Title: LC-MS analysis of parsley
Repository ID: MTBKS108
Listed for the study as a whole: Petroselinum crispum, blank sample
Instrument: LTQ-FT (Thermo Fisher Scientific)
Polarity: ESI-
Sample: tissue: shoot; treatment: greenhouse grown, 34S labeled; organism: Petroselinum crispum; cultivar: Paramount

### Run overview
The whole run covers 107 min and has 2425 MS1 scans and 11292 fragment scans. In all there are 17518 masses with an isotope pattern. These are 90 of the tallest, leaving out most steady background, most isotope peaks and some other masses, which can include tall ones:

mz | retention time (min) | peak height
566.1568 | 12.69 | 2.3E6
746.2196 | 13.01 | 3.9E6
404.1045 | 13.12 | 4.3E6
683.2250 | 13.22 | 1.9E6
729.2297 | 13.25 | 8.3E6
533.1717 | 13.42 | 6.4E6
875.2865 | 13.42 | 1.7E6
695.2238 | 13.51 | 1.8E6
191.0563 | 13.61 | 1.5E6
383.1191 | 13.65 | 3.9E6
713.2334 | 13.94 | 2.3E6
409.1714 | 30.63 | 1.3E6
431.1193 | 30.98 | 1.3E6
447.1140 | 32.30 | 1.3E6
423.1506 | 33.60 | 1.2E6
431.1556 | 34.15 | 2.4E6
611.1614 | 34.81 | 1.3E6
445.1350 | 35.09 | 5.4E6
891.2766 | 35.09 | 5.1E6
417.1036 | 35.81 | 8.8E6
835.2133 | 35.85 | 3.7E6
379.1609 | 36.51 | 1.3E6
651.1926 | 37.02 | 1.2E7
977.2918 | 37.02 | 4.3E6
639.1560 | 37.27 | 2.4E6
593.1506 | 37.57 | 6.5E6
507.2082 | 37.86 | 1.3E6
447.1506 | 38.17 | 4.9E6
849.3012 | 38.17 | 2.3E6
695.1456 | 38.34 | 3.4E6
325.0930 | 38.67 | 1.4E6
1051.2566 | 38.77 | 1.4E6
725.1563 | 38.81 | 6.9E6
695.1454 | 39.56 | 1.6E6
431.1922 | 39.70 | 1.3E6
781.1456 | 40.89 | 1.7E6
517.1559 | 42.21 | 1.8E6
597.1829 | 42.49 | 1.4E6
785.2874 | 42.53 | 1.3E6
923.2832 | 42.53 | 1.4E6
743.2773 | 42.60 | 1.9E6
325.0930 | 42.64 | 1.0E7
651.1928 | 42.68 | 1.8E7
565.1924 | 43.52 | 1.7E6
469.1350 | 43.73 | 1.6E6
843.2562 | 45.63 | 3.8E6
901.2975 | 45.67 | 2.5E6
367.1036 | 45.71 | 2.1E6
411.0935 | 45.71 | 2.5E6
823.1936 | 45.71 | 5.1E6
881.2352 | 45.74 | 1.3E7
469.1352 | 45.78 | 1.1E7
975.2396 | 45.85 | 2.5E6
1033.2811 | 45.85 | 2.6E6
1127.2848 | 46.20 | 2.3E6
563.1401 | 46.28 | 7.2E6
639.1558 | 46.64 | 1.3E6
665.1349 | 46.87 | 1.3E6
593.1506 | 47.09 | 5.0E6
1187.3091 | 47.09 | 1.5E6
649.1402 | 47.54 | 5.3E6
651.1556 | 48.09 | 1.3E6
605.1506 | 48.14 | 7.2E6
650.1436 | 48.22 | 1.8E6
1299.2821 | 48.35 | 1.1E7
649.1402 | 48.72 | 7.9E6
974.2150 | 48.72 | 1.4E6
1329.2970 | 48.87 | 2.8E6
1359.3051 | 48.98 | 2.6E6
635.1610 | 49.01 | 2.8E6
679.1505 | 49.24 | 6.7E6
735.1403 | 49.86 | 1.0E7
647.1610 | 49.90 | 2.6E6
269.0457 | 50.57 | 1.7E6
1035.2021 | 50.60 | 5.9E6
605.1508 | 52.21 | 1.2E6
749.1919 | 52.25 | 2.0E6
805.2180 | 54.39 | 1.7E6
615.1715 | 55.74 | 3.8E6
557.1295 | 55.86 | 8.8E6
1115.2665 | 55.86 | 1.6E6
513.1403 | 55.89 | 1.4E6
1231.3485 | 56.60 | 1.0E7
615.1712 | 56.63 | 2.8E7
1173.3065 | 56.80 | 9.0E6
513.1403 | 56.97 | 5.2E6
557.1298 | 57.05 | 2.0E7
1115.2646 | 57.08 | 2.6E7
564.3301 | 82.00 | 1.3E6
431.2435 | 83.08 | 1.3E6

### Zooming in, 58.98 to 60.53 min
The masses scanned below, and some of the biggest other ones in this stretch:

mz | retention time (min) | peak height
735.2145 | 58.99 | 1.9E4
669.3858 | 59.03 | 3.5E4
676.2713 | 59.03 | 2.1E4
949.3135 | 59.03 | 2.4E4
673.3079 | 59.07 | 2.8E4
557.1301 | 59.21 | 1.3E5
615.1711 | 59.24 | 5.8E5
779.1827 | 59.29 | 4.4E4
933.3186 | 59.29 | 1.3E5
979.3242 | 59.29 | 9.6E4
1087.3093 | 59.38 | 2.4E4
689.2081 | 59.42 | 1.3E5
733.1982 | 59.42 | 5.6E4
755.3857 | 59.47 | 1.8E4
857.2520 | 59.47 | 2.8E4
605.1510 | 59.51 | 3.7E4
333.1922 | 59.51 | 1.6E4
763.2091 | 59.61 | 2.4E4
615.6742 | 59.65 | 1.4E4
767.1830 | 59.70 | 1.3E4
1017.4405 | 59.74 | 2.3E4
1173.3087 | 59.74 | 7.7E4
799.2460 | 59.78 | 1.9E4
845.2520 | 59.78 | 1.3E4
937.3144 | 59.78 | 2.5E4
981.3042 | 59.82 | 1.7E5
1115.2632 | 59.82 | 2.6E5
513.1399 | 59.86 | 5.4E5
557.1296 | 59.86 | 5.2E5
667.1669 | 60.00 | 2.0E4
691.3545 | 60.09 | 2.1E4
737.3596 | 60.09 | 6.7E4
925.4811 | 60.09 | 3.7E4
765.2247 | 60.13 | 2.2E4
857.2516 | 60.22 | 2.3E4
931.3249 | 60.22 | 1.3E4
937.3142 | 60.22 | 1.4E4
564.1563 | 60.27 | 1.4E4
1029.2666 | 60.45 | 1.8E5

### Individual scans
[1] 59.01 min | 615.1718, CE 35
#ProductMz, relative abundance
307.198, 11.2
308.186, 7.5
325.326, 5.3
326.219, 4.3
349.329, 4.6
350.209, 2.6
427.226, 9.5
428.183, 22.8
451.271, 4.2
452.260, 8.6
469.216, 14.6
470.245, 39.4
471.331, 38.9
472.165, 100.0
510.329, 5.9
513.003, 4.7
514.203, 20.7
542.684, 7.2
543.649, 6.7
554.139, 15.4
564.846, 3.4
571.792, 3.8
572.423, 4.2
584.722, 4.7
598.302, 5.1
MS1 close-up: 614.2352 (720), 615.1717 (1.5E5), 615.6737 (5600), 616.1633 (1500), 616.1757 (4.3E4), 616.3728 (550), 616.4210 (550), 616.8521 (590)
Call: Composition C30H31O14-; not identified further. This scan alone may not settle the call. Some main peaks are unassigned, so the spectrum may be mixed.

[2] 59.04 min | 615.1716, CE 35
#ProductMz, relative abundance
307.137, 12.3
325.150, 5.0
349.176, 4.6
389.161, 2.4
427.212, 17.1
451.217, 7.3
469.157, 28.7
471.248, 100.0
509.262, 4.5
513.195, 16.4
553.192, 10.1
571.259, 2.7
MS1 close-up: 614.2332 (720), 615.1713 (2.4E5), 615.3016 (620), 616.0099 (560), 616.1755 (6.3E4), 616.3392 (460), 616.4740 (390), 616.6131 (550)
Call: Composition C30H31O14-; not identified further. This scan alone may not settle the call. Some main peaks are unassigned, so the spectrum may be mixed.

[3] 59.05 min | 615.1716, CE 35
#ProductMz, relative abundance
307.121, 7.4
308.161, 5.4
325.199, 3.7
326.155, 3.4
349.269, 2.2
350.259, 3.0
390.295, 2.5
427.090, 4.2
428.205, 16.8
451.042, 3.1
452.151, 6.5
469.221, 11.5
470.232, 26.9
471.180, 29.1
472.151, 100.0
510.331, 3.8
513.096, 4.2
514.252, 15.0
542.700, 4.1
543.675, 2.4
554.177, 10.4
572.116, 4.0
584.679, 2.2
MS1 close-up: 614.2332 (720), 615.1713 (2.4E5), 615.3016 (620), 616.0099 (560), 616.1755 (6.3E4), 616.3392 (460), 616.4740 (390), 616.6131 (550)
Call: Composition C30H31O14-; not identified further. This scan alone may not settle the call.

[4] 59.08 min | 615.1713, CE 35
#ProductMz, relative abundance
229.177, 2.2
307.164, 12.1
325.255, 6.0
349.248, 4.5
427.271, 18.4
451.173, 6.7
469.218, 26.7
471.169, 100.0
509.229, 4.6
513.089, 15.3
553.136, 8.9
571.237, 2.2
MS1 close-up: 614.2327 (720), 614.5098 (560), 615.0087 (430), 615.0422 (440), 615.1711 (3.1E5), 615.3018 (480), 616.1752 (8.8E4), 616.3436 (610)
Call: Composition C30H31O14-; not identified further. This scan alone may not settle the call.

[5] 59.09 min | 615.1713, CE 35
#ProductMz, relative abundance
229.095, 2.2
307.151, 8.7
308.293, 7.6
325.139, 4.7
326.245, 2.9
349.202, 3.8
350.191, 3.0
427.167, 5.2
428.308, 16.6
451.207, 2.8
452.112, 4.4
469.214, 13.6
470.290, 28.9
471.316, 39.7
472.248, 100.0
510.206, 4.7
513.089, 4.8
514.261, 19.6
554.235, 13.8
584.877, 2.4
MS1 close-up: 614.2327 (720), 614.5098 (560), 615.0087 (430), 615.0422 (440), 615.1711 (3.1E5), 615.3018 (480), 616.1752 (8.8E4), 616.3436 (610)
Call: Composition C30H31O14-; not identified further. This scan alone may not settle the call. Some main peaks are unassigned, so the spectrum may be mixed.

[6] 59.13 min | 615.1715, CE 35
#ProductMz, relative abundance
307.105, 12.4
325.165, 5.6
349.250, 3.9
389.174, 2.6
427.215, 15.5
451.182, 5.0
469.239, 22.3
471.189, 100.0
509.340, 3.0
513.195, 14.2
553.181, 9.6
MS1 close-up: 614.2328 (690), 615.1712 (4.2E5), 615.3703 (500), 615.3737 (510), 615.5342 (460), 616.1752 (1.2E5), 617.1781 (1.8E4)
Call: Composition C30H31O14-; not identified further. This scan alone may not settle the call. Some main peaks are unassigned, so the spectrum may be mixed.

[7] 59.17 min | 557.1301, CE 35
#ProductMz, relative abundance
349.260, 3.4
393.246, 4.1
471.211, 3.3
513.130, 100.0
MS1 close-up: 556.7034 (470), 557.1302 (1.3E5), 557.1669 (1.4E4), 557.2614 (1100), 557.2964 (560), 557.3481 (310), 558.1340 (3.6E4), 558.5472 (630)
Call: Best ion formula, uncertain: C27H25O13-. This scan alone may not settle the call. Some main peaks are unassigned, so the spectrum may be mixed.

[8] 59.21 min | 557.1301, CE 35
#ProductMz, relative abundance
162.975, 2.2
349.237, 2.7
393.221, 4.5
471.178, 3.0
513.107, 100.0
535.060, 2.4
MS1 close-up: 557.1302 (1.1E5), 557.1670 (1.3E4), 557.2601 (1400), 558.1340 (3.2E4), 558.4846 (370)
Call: Best ion formula, uncertain: C27H25O13-. This scan alone may not settle the call.

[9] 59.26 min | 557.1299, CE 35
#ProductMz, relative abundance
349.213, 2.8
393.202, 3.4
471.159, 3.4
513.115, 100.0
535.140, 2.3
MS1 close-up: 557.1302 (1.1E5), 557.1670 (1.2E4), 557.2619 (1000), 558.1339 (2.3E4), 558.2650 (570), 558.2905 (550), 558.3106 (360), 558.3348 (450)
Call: Best ion formula, uncertain: C27H25O13-. This scan alone may not settle the call. Some main peaks are unassigned, so the spectrum may be mixed.

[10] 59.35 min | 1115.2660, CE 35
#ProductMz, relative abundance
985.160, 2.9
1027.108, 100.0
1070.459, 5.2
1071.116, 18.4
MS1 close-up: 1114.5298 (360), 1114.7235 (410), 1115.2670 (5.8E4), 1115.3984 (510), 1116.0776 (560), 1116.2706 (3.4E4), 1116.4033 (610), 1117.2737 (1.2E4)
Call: Best ion formula, uncertain: C54H51O26-. Another ion of the same compound would help confirm this. Some main peaks are unassigned, so the spectrum may be mixed.

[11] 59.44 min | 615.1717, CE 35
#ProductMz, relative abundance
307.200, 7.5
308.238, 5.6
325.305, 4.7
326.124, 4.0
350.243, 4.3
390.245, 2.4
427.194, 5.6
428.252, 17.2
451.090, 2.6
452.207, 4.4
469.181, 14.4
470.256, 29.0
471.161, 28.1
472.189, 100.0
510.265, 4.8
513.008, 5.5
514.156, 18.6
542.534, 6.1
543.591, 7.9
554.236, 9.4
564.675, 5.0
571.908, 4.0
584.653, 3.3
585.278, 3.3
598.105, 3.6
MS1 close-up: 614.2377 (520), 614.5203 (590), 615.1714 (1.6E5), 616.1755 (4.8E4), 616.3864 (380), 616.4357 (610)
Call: Composition C30H31O14-; not identified further. This scan alone may not settle the call. Some main peaks are unassigned, so the spectrum may be mixed.

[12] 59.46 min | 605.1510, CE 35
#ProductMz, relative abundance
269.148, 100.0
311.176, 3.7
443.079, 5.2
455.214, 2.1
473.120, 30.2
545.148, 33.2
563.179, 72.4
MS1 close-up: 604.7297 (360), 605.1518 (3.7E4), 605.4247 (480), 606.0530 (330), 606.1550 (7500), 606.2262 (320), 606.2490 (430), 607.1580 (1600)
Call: Composition C28H29O15-; not identified further. This scan alone may not settle the call. Some main peaks are unassigned, so the spectrum may be mixed.

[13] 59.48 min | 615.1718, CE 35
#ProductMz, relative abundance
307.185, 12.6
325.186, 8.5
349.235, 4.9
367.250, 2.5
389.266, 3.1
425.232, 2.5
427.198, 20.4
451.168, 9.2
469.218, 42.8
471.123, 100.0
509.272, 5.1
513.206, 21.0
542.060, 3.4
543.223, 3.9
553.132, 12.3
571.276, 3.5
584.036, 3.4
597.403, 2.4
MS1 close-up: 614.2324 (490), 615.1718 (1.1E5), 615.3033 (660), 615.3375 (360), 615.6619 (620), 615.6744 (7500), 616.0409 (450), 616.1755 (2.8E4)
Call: Composition C30H31O14-; not identified further. This scan alone may not settle the call. Some main peaks are unassigned, so the spectrum may be mixed.

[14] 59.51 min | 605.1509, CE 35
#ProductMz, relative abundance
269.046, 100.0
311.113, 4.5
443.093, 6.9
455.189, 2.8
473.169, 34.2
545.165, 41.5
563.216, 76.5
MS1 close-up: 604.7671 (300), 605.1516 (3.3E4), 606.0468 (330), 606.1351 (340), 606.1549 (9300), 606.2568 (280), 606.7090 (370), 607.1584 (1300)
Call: Best ion formula, uncertain: C28H29O15-.
Peaks:
- 311.113 C15H19O7-
- 269.046 C15H9O5-
Candidates for C28H30O15 [M-H]-, with the chance of each:
- 0.08 6''-Acetylapiin, CC(=O)OCC1OC(Oc2cc(O)c3c(=O)cc(-c4ccc(O)cc4)oc3c2)C(OC2OCC(O)(CO)C2O)C(O)C1O
- 0.04 CC(=O)OCC1OC(Oc2cc3c(c(O)c2C)C(=O)c2ccc(O)cc2C3=O)C(OC2OCC(O)C(O)C2O)C(O)C1O
- 0.04 CC(=O)OC1C(Oc2cc(O)c3c(=O)cc(-c4ccc(O)cc4)oc3c2)OC(COC2OCC(O)(CO)C2O)C(O)C1O
- 0.84 other

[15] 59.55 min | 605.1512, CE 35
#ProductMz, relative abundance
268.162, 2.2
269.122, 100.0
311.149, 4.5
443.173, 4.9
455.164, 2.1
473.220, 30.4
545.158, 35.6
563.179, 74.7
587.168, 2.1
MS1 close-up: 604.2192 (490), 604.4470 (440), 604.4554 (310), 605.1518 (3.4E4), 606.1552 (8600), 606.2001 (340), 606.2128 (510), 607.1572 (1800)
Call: Best ion formula, uncertain: C28H29O15-. This scan alone may not settle the call. Some main peaks are unassigned, so the spectrum may be mixed.

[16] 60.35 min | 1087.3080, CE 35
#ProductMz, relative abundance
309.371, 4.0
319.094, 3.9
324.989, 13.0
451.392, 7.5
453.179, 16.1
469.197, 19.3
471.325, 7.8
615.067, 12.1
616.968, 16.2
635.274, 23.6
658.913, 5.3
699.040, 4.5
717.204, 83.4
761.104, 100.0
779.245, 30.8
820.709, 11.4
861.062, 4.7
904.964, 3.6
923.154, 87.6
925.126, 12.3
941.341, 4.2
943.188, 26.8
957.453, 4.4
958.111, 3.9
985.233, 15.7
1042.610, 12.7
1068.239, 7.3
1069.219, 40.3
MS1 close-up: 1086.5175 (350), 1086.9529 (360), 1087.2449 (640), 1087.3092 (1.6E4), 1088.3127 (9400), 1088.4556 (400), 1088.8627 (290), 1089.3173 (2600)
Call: Best ion formula, uncertain: C54H55O24-.
Peaks:
- 923.154 C42H35O24- loss of C12H20
- 761.104 C29H29O24-
- 717.204 C34H37O17-
- 615.067 C20H23O22-
- 471.325 C33H43O2-
- 469.197 C37H25-

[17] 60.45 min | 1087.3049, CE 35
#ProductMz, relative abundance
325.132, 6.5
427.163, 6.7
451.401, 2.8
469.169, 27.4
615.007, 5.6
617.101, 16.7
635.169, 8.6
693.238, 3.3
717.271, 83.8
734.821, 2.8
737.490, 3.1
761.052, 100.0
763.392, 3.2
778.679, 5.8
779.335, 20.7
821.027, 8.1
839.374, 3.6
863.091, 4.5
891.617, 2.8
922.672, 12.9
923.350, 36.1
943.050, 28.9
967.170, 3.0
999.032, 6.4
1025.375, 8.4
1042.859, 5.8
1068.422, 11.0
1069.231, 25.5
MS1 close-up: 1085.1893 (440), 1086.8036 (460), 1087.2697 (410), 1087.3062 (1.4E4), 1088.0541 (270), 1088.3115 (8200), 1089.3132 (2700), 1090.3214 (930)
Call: Best ion formula, uncertain: C54H55O24-. This scan alone may not settle the call.
Peaks:
- 863.091 C39H27O23-
- 761.052 C31H21O23-
- 717.271 C43H41O10-
- 617.101 C24H25O19-
- 427.163 C20H27O10-

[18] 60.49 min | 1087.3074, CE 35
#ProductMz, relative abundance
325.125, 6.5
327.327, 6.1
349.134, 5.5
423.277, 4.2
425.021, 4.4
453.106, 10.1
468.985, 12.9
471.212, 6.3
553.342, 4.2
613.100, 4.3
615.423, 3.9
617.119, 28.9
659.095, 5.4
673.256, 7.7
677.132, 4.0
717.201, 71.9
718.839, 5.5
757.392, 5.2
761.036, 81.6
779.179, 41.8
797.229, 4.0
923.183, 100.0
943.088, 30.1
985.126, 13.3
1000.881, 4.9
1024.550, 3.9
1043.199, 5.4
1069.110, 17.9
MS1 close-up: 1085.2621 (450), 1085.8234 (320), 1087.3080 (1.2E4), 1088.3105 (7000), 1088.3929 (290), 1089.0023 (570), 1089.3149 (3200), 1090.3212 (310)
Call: Best ion formula, uncertain: C54H55O24-. This scan alone may not settle the call.

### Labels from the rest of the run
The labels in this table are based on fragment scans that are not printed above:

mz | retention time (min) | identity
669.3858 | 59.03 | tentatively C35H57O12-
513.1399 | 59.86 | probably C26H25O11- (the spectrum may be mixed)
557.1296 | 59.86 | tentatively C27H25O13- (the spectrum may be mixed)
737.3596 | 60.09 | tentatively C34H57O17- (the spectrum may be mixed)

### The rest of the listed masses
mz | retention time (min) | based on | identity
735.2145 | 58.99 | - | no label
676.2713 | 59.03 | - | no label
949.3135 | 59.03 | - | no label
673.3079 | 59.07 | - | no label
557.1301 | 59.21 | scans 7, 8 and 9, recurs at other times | tentatively C27H25O13- (the spectrum may be mixed) (perhaps background, or a peak's tail)
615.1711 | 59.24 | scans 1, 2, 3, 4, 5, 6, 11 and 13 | probably C30H31O14- (the spectrum may be mixed)
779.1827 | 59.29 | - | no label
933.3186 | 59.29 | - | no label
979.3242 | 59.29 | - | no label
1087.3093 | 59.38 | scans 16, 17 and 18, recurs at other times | tentatively C54H55O24- (perhaps background, or a peak's tail)
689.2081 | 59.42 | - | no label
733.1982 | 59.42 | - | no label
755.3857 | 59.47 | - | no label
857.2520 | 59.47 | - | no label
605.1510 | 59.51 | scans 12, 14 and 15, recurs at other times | probably C28H29O15- (the spectrum may be mixed) (perhaps background, or a peak's tail)
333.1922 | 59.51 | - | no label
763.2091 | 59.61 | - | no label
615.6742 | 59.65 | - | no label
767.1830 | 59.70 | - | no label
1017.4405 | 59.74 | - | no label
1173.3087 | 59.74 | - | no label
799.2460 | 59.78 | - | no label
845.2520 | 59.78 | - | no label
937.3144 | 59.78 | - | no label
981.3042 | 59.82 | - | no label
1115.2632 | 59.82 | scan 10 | tentatively C54H51O26- (the spectrum may be mixed)
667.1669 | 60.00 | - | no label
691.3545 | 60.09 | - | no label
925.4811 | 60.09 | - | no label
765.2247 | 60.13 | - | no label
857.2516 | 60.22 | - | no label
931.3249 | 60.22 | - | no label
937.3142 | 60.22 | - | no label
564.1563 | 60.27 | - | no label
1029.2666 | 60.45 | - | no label